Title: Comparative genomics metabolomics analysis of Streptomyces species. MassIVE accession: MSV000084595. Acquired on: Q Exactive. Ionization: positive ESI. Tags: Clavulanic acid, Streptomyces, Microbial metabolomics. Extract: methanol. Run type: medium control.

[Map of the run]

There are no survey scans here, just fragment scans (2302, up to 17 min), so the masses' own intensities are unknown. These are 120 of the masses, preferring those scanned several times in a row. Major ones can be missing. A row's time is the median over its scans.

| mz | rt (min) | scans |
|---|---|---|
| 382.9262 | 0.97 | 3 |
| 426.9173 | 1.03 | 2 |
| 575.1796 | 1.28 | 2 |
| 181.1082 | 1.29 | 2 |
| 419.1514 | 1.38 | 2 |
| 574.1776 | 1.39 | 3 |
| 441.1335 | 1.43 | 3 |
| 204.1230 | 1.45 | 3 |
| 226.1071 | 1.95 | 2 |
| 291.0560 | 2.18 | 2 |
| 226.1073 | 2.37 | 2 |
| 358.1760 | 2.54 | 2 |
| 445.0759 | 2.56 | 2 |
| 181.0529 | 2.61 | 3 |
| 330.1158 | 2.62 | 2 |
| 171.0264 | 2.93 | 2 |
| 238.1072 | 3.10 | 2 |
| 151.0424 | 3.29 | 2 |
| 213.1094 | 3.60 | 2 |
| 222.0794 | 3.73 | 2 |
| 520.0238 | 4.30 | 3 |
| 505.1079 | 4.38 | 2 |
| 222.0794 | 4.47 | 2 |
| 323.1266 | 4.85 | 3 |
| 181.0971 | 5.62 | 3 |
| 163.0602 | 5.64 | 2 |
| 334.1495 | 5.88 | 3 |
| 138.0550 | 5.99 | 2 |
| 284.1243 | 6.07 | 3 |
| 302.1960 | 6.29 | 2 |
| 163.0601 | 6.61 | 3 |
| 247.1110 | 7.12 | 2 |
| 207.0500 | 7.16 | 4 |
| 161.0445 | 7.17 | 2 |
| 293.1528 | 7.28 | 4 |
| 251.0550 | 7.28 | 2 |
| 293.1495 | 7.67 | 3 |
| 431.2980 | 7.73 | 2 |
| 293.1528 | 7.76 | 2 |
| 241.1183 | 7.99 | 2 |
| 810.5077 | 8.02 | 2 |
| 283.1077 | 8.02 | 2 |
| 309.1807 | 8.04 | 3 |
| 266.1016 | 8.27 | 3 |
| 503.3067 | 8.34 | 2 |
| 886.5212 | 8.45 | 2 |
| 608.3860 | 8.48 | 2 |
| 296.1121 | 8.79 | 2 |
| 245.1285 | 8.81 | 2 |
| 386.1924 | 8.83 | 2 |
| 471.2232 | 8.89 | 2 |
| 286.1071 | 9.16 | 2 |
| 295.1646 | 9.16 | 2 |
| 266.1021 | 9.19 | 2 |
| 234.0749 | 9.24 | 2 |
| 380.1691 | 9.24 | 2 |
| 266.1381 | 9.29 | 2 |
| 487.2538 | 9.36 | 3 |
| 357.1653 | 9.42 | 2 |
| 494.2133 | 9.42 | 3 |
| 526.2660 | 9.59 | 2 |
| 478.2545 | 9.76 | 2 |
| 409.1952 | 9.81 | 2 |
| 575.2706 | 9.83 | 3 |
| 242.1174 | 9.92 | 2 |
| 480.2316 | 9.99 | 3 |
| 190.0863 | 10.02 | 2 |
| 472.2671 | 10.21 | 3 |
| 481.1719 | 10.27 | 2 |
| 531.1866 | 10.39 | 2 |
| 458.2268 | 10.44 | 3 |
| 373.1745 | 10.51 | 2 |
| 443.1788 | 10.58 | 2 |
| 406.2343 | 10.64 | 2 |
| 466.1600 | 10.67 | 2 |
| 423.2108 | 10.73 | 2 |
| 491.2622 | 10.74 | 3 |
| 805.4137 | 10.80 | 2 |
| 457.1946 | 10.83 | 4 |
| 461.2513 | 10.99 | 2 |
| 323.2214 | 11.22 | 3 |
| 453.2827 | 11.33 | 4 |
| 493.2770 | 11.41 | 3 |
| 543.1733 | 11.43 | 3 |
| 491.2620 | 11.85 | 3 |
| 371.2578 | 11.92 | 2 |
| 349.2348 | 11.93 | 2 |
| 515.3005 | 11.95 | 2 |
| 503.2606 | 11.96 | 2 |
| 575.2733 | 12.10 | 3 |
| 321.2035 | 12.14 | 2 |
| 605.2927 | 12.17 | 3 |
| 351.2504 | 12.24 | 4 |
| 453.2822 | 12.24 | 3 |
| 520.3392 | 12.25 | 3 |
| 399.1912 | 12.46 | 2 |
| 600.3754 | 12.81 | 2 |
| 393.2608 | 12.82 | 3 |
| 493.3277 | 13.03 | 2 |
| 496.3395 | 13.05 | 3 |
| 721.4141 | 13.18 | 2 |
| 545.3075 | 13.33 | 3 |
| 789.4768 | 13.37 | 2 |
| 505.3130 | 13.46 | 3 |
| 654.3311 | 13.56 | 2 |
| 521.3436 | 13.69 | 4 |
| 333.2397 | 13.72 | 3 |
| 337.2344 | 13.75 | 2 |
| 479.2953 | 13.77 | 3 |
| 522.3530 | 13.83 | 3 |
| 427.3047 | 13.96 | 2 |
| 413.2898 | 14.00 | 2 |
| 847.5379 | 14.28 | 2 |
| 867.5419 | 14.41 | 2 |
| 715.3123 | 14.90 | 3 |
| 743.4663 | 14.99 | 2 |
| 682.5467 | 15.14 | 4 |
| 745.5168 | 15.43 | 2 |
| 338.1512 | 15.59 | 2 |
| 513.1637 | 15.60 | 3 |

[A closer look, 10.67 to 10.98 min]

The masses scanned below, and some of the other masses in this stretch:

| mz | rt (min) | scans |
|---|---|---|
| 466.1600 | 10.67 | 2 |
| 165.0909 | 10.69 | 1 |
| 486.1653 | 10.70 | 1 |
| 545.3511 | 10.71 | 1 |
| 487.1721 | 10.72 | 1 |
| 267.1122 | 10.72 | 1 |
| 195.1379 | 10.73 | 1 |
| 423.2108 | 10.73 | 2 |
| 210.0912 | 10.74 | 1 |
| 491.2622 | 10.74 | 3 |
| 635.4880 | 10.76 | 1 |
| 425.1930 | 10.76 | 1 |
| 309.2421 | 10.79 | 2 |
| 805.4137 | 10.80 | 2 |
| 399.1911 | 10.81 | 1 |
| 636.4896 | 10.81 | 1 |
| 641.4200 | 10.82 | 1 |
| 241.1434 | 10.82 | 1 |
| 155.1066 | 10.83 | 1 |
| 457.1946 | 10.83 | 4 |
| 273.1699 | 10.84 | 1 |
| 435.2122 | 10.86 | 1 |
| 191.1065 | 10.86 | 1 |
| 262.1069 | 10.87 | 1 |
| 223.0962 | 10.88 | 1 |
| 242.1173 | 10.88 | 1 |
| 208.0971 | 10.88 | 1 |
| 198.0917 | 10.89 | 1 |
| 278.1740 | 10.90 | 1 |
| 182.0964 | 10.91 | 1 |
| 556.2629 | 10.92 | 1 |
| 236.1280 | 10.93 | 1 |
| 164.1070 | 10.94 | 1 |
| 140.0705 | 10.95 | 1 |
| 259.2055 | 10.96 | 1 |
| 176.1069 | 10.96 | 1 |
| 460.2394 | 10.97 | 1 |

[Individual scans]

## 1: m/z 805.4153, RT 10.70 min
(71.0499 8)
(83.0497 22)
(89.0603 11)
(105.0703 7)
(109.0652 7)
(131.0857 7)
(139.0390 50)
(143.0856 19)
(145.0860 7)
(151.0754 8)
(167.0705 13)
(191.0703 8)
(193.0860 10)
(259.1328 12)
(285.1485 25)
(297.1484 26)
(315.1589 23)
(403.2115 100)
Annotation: Tentative composition C46H61O12+. Confidence 0.82.
Peak formulas, by exact mass:
- m/z 71.0499 C4H7O+
- m/z 83.0497 C5H7O+
- m/z 105.0703 C8H9+
- m/z 109.0652 C7H9O+
- m/z 131.0857 C10H11+
- m/z 139.0390 C7H7O3+
- m/z 143.0856 C11H11+
- m/z 145.0860 C7H13O3+
- m/z 151.0754 C9H11O2+
- m/z 167.0705 C9H11O3+
- m/z 191.0703 C11H11O3+
- m/z 193.0860 C11H13O3+
- m/z 259.1328 C16H19O3+
- m/z 285.1485 C18H21O3+
- m/z 297.1484 C19H21O3+
- m/z 315.1589 C19H23O4+
- m/z 403.2115 C23H31O6+

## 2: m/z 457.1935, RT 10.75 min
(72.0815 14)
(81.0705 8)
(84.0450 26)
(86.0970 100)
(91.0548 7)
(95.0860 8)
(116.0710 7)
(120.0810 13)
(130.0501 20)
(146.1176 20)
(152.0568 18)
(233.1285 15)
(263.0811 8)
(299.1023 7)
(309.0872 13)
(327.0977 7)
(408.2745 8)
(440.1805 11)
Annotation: By mass alone: 146.1176 C7H16NO2+, 130.0501 C5H8NO3+, 120.0810 C8H10N+, 116.0710 C5H10NO2+, 95.0860 C7H11+, 91.0548 C7H7+, 86.0970 C5H12N+, 84.0450 C4H6NO+, 81.0705 C6H9+. Possible markers: 86.0970 (leucine or isoleucine immonium), 84.0450 (glutamate or glutamine fragment).

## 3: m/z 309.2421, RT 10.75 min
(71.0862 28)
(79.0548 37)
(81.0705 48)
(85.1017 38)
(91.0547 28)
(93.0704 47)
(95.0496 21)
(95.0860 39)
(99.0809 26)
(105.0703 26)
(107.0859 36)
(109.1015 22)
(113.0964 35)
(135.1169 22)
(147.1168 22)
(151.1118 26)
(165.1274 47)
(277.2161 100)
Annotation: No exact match. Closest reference: FA 18:3;O ([M+H]+ 295.2268), shifted by +14.0157 (+CH2). Formula C19H32O3, [M+H]+. Likely change: one more CH2 (methylated form or homolog). Treat the relationship as a lead only.
Peak formulas, by exact mass:
- m/z 71.0862 C5H11+
- m/z 79.0548 C6H7+
- m/z 81.0705 C6H9+
- m/z 85.1017 C6H13+
- m/z 91.0547 C7H7+
- m/z 93.0704 C7H9+
- m/z 95.0496 C6H7O+
- m/z 95.0860 C7H11+
- m/z 99.0809 C6H11O+
- m/z 105.0703 C8H9+
- m/z 107.0859 C8H11+
- m/z 109.1015 C8H13+
- m/z 113.0964 C7H13O+
- m/z 135.1169 C10H15+
- m/z 147.1168 C11H15+
- m/z 151.1118 C10H15O+
- m/z 165.1274 C11H17O+
- m/z 277.2161 C18H29O2+ (loss of CH4O)

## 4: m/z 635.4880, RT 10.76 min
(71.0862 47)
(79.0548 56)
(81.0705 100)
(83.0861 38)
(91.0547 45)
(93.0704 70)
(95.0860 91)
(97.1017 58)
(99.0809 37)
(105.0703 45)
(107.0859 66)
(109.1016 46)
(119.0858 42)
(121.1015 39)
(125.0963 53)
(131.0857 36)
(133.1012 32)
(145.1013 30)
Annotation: By mass alone: 145.1013 C11H13+, 133.1012 C10H13+, 131.0857 C10H11+, 125.0963 C8H13O+, 121.1015 C9H13+, 119.0858 C9H11+, 109.1016 C8H13+, 107.0859 C8H11+, 105.0703 C8H9+, 99.0809 C6H11O+, 97.1017 C7H13+, 95.0860 C7H11+, 93.0704 C7H9+, 91.0547 C7H7+, 83.0861 C6H11+, 81.0705 C6H9+, 79.0548 C6H7+. Possible markers: 91.0547 (benzyl or tropylium).

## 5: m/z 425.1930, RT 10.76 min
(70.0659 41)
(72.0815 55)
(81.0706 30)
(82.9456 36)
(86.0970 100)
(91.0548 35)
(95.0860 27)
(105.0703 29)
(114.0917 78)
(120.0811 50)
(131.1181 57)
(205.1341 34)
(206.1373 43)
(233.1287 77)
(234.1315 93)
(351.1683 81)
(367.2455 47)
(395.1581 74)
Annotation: By mass alone: 131.1181 C6H15N2O+, 120.0811 C8H10N+, 114.0917 C6H12NO+, 105.0703 C8H9+, 95.0860 C7H11+, 91.0548 C7H7+, 86.0970 C5H12N+. Possible markers: 120.0811 (phenylalanine immonium), 91.0548 (benzyl or tropylium).

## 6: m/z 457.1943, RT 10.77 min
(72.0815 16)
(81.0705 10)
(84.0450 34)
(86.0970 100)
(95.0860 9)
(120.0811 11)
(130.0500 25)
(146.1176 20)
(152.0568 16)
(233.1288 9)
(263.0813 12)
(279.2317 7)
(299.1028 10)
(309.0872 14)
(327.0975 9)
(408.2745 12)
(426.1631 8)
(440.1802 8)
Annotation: By mass alone: 146.1176 C7H16NO2+, 130.0500 C5H8NO3+, 120.0811 C8H10N+, 95.0860 C7H11+, 86.0970 C5H12N+, 84.0450 C4H6NO+, 81.0705 C6H9+. Possible markers: 86.0970 (leucine or isoleucine immonium), 84.0450 (glutamate or glutamine fragment).

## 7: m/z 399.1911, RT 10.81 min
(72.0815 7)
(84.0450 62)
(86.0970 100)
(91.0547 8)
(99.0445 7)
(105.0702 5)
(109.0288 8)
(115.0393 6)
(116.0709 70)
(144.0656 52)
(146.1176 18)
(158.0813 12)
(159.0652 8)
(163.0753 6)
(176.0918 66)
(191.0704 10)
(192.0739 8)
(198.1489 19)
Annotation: Tentative composition C22H27N2O5+. This scan alone may not settle the call. Confidence 0.74.
Peak formulas, by exact mass:
- m/z 72.0815 C4H10N+
- m/z 84.0450 C4H6NO+
- m/z 86.0970 C5H12N+
- m/z 91.0547 C7H7+
- m/z 99.0445 C5H7O2+
- m/z 105.0702 C8H9+
- m/z 109.0288 C6H5O2+
- m/z 115.0393 C5H7O3+
- m/z 116.0709 C5H10NO2+
- m/z 144.0656 C6H10NO3+
- m/z 146.1176 C7H16NO2+
- m/z 158.0813 C7H12NO3+
- m/z 159.0652 C7H11O4+
- m/z 163.0753 C10H11O2+
- m/z 176.0918 C7H14NO4+
- m/z 191.0704 C11H11O3+
- m/z 198.1489 C11H20NO2+

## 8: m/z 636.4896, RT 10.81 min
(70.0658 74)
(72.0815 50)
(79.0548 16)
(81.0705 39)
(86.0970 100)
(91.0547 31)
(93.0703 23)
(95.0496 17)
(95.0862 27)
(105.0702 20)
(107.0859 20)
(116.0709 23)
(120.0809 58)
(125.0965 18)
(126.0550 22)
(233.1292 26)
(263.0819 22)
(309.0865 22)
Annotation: By mass alone: 126.0550 C6H8NO2+, 125.0965 C8H13O+, 120.0809 C8H10N+, 116.0709 C5H10NO2+, 107.0859 C8H11+, 105.0702 C8H9+, 95.0862 C7H11+, 95.0496 C6H7O+, 93.0703 C7H9+, 91.0547 C7H7+, 86.0970 C5H12N+, 81.0705 C6H9+, 79.0548 C6H7+. Possible markers: 120.0809 (phenylalanine immonium), 91.0547 (benzyl or tropylium), 86.0970 (leucine or isoleucine immonium).

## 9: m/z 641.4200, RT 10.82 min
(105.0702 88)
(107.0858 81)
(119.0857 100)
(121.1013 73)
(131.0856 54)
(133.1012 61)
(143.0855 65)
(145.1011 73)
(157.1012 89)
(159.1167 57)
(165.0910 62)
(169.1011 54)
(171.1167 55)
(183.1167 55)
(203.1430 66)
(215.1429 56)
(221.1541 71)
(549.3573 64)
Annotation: Ion formula C42H57O5+; adduct and structure open. Confidence 0.96.
Peak formulas, by exact mass:
- m/z 105.0702 C8H9+
- m/z 107.0858 C8H11+
- m/z 119.0857 C9H11+
- m/z 121.1013 C9H13+
- m/z 131.0856 C10H11+
- m/z 133.1012 C10H13+
- m/z 143.0855 C11H11+
- m/z 145.1011 C11H13+
- m/z 157.1012 C12H13+
- m/z 159.1167 C12H15+
- m/z 165.0910 C10H13O2+
- m/z 169.1011 C13H13+
- m/z 171.1167 C13H15+
- m/z 183.1167 C14H15+
- m/z 203.1430 C14H19O+
- m/z 215.1429 C15H19O+
- m/z 221.1541 C14H21O2+
- m/z 549.3573 C35H49O5+ (loss of C7H8)

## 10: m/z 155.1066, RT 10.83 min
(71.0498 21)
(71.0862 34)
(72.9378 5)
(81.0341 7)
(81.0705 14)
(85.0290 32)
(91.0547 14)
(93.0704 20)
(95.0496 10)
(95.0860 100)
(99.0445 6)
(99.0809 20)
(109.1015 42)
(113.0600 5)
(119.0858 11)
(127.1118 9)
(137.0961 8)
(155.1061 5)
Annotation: Likely formula C9H14O2 ([M+H]+, ion C9H15O2+). Confidence 0.90.
Possible structures for C9H14O2 [M+H]+ (probability):
- 5-pent-1-enyloxolan-2-one, CCCC=CC1CCC(=O)O1, p=7%
- 5-(3-methylbut-1-enyl)oxolan-2-one, CC(C)C=CC1CCC(=O)O1, p=4%
- other, p=89%
Peak formulas, by exact mass:
- m/z 71.0498 C4H7O+ (loss of C5H8O)
- m/z 71.0862 C5H11+ (loss of C4H4O2)
- m/z 81.0341 C5H5O+ (loss of C4H10O)
- m/z 81.0705 C6H9+ (loss of C3H6O2)
- m/z 85.0290 C4H5O2+ (loss of C5H10)
- m/z 91.0547 C7H7+
- m/z 93.0704 C7H9+ (loss of C2H6O2)
- m/z 95.0496 C6H7O+ (loss of C3H8O)
- m/z 95.0860 C7H11+ (loss of C2H4O2)
- m/z 99.0445 C5H7O2+ (loss of C4H8)
- m/z 99.0809 C6H11O+ (loss of C3H4O)
- m/z 109.1015 C8H13+ (loss of CH2O2)
- m/z 113.0600 C6H9O2+ (loss of C3H6)
- m/z 119.0858 C9H11+ (loss of 2 H2O)
- m/z 127.1118 C8H15O+ (loss of CO)
- m/z 137.0961 C9H13O+ (loss of H2O)
- m/z 155.1061 C9H15O2+ (precursor)

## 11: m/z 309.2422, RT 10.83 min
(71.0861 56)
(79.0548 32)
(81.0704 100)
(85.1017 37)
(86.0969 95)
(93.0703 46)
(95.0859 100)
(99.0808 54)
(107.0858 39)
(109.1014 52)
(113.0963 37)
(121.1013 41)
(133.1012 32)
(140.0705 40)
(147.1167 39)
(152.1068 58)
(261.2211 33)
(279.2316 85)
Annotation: Losses from the precursor: CH2O to 279.2316. By mass alone: 147.1167 C11H15+, 133.1012 C10H13+, 121.1013 C9H13+, 113.0963 C7H13O+, 109.1014 C8H13+, 107.0858 C8H11+, 99.0808 C6H11O+, 95.0859 C7H11+, 93.0703 C7H9+, 86.0969 C5H12N+, 85.1017 C6H13+, 81.0704 C6H9+, 79.0548 C6H7+, 71.0861 C5H11+. Possible markers: 86.0969 (leucine or isoleucine immonium).

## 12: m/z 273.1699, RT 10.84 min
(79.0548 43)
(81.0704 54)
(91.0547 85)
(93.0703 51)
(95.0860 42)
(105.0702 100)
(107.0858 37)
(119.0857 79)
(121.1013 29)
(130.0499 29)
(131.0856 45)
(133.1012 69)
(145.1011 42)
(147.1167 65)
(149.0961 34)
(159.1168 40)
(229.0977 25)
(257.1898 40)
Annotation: Likely formula C14H24O5 ([M+H]+, ion C14H25O5+). Confidence 0.93.
Peak formulas, by exact mass:
- m/z 79.0548 C6H7+
- m/z 81.0704 C6H9+
- m/z 91.0547 C7H7+
- m/z 93.0703 C7H9+
- m/z 95.0860 C7H11+
- m/z 105.0702 C8H9+
- m/z 107.0858 C8H11+
- m/z 119.0857 C9H11+
- m/z 121.1013 C9H13+
- m/z 131.0856 C10H11+
- m/z 133.1012 C10H13+
- m/z 145.1011 C11H13+
- m/z 147.1167 C11H15+
- m/z 149.0961 C10H13O+
- m/z 159.1168 C12H15+

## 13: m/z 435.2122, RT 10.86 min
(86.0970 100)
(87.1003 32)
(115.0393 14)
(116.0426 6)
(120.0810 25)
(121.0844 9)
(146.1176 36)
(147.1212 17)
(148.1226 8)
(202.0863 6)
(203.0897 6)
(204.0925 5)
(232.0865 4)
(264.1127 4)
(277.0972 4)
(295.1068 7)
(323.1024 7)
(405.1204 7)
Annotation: By mass alone: 146.1176 C7H16NO2+, 120.0810 C8H10N+, 115.0393 C5H7O3+, 86.0970 C5H12N+. Possible markers: 120.0810 (phenylalanine immonium).

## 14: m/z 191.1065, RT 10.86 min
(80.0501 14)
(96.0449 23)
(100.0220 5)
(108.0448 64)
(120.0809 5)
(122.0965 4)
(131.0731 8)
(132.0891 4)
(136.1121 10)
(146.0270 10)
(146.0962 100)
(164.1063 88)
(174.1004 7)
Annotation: Tentative composition C12H15O2+. This scan alone may not settle the call. Much of the strong signal is not assigned to this ion.

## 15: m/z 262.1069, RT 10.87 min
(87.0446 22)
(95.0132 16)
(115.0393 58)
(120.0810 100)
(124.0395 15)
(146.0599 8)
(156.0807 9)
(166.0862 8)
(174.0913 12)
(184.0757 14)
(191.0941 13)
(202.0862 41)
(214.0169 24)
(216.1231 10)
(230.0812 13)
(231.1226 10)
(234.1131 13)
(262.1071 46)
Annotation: Ion formula C14H16NO4+; adduct and structure open. Confidence 1.00.
Peak formulas, by exact mass:
- m/z 87.0446 C4H7O2+
- m/z 95.0132 C5H3O2+
- m/z 115.0393 C5H7O3+
- m/z 120.0810 C8H10N+
- m/z 124.0395 C6H6NO2+
- m/z 146.0599 C9H8NO+
- m/z 156.0807 C11H10N+
- m/z 166.0862 C9H12NO2+ (loss of C5H4O2)
- m/z 174.0913 C11H12NO+ (loss of C3H4O3)
- m/z 184.0757 C12H10NO+ (loss of C2H6O3)
- m/z 191.0941 C11H13NO2+•
- m/z 202.0862 C12H12NO2+ (loss of C2H4O2)
- m/z 230.0812 C13H12NO3+ (loss of CH4O)
- m/z 234.1131 C13H16NO3+ (loss of CO)
- m/z 262.1071 C14H16NO4+ (precursor)

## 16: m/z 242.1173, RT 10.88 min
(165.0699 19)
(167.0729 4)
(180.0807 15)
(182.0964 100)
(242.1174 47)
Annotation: Likely formula C15H15NO2 ([M+H]+, ion C15H16NO2+). Confidence 0.97.
Peak formulas, by exact mass:
- m/z 165.0699 C13H9+ (loss of C2H7NO2)
- m/z 180.0807 C13H10N+ (loss of C2H6O2)
- m/z 182.0964 C13H12N+ (loss of C2H4O2)
- m/z 242.1174 C15H16NO2+ (precursor)

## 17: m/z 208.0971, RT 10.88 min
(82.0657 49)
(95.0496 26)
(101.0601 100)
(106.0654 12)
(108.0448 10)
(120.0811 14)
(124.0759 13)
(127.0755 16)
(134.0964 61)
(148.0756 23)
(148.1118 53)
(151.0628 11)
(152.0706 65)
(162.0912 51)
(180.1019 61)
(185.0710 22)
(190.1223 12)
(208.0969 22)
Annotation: Ion formula C11H14NO3+; adduct and structure open. Confidence 0.99.
Peak formulas, by exact mass:
- m/z 82.0657 C5H8N+
- m/z 95.0496 C6H7O+
- m/z 101.0601 C5H9O2+
- m/z 106.0654 C7H8N+
- m/z 108.0448 C6H6NO+
- m/z 120.0811 C8H10N+ (loss of C3H4O3)
- m/z 124.0759 C7H10NO+ (loss of C4H4O2)
- m/z 127.0755 C7H11O2+ (loss of C4H3NO)
- m/z 134.0964 C9H12N+ (loss of C2H2O3)
- m/z 148.0756 C9H10NO+ (loss of C2H4O2)
- m/z 151.0628 C8H9NO2+•
- m/z 152.0706 C8H10NO2+ (loss of C3H4O)
- m/z 162.0912 C10H12NO+ (loss of CH2O2)
- m/z 180.1019 C10H14NO2+ (loss of CO)
- m/z 208.0969 C11H14NO3+ (precursor)

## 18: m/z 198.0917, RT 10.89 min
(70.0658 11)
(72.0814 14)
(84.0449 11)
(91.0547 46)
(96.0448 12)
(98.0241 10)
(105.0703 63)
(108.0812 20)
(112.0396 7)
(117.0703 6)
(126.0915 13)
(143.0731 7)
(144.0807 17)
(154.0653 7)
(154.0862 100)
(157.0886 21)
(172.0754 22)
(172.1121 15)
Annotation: By mass alone: 144.0807 C10H10N+, 117.0703 C9H9+, 105.0703 C8H9+, 91.0547 C7H7+. Possible markers: 91.0547 (benzyl or tropylium).

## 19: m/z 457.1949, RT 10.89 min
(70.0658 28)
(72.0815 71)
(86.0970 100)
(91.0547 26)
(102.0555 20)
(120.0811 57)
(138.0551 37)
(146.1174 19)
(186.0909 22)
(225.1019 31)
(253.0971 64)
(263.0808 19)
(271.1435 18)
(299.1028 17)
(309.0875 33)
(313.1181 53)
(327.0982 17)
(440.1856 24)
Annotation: By mass alone: 146.1174 C7H16NO2+, 138.0551 C7H8NO2+, 120.0811 C8H10N+, 102.0555 C4H8NO2+, 91.0547 C7H7+, 86.0970 C5H12N+. Possible markers: 120.0811 (phenylalanine immonium), 91.0547 (benzyl or tropylium), 86.0970 (leucine or isoleucine immonium).

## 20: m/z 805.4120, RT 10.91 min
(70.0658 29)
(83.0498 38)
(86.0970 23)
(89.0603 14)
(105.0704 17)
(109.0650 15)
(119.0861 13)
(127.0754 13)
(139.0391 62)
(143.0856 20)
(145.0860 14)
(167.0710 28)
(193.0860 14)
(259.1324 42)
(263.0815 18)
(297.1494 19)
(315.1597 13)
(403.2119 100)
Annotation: The ion at 403.2119 would be the monomer if this is a proton-bound dimer. By mass alone: 167.0710 C9H11O3+, 145.0860 C7H13O3+, 143.0856 C11H11+, 139.0391 C7H7O3+, 127.0754 C7H11O2+, 119.0861 C9H11+, 109.0650 C7H9O+, 105.0704 C8H9+, 89.0603 C4H9O2+, 86.0970 C5H12N+, 83.0498 C5H7O+. Possible markers: 86.0970 (leucine or isoleucine immonium).

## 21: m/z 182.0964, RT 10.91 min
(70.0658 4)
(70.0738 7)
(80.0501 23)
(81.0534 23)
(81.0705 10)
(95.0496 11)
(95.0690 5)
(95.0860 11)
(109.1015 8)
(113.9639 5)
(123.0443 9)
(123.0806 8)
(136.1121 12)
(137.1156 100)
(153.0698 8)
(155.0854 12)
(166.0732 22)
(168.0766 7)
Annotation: Tentative composition C13H12N+. Much of the strong signal is not assigned to this ion.

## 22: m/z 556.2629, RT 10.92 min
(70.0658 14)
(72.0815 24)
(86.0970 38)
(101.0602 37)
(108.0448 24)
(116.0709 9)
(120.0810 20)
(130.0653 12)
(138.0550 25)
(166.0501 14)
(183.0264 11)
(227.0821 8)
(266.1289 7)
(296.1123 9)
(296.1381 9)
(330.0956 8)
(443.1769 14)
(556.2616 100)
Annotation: By mass alone: 138.0550 C7H8NO2+, 130.0653 C9H8N+, 120.0810 C8H10N+, 116.0709 C5H10NO2+, 108.0448 C6H6NO+, 101.0602 C5H9O2+, 86.0970 C5H12N+. Possible markers: 130.0653 (indole methylene), 120.0810 (phenylalanine immonium), 86.0970 (leucine or isoleucine immonium).

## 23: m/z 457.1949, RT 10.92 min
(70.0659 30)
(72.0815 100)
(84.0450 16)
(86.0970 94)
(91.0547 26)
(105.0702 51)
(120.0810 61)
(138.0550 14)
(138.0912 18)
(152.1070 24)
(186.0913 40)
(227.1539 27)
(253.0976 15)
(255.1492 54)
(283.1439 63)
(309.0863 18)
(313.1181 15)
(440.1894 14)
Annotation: By mass alone: 152.1070 C9H14NO+, 138.0912 C8H12NO+, 138.0550 C7H8NO2+, 120.0810 C8H10N+, 105.0702 C8H9+, 91.0547 C7H7+, 86.0970 C5H12N+, 84.0450 C4H6NO+. Possible markers: 120.0810 (phenylalanine immonium), 91.0547 (benzyl or tropylium), 86.0970 (leucine or isoleucine immonium).

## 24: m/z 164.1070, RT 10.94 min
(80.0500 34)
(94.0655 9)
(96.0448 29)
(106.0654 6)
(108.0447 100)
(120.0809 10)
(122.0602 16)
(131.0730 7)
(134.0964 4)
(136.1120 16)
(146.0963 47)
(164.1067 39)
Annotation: Ion formula C10H14NO+; adduct and structure open. Confidence 1.00.
Possible structures for C10H13NO [M+H]+ (probability):
- 1-(3-methylbut-2-enyl)pyrrole-2-carbaldehyde, CC(C)=CCn1cccc1C=O, p=36%
- other, p=64%
Peak formulas, by exact mass:
- m/z 80.0500 C5H6N+ (loss of C5H8O)
- m/z 94.0655 C6H8N+ (loss of C4H6O)
- m/z 96.0448 C5H6NO+ (loss of C5H8)
- m/z 106.0654 C7H8N+ (loss of C3H6O)
- m/z 108.0447 C6H6NO+ (loss of C4H8)
- m/z 120.0809 C8H10N+ (loss of C2H4O)
- m/z 122.0602 C7H8NO+ (loss of C3H6)
- m/z 134.0964 C9H12N+ (loss of CH2O)
- m/z 136.1120 C9H14N+ (loss of CO)
- m/z 146.0963 C10H12N+ (loss of H2O)
- m/z 164.1067 C10H14NO+ (precursor)

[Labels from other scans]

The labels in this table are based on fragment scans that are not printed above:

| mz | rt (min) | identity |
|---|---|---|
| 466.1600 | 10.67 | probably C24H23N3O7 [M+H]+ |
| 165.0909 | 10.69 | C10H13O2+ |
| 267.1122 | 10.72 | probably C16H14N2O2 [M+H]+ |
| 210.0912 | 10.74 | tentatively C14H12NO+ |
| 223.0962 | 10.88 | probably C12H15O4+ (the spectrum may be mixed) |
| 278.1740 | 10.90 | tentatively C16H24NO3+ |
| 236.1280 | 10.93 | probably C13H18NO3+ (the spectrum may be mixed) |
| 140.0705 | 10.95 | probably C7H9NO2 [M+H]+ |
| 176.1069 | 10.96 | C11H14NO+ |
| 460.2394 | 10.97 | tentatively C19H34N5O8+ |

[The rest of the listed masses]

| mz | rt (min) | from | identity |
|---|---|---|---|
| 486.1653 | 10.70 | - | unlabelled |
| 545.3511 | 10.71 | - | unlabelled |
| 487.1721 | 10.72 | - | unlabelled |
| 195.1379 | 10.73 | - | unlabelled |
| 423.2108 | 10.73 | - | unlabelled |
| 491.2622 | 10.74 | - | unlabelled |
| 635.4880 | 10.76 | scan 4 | unlabelled |
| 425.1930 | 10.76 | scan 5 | unlabelled |
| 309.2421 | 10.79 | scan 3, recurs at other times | probably C19H32O3 [M+H]+ (perhaps background, or a peak's tail) |
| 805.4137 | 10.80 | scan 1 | tentatively C46H61O12+ |
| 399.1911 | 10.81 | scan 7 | tentatively C22H27N2O5+ |
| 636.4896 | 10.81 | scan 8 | unlabelled |
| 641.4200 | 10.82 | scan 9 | C42H57O5+ |
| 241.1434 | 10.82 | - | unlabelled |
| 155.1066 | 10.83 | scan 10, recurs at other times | probably C9H14O2 [M+H]+ (perhaps background, or a peak's tail) |
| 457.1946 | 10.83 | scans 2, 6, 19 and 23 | unlabelled |
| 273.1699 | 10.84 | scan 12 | probably C14H24O5 [M+H]+ |
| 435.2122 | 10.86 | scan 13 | unlabelled |
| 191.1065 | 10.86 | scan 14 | tentatively C12H15O2+ (the spectrum may be mixed) |
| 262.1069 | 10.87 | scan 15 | C14H16NO4+ |
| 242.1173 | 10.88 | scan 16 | probably C15H15NO2 [M+H]+ |
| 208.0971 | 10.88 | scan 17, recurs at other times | C11H14NO3+ (perhaps background, or a peak's tail) |
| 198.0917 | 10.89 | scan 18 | unlabelled |
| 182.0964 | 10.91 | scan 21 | tentatively C13H12N+ (the spectrum may be mixed) |
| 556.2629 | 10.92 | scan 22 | unlabelled |
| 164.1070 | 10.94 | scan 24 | C10H14NO+ |
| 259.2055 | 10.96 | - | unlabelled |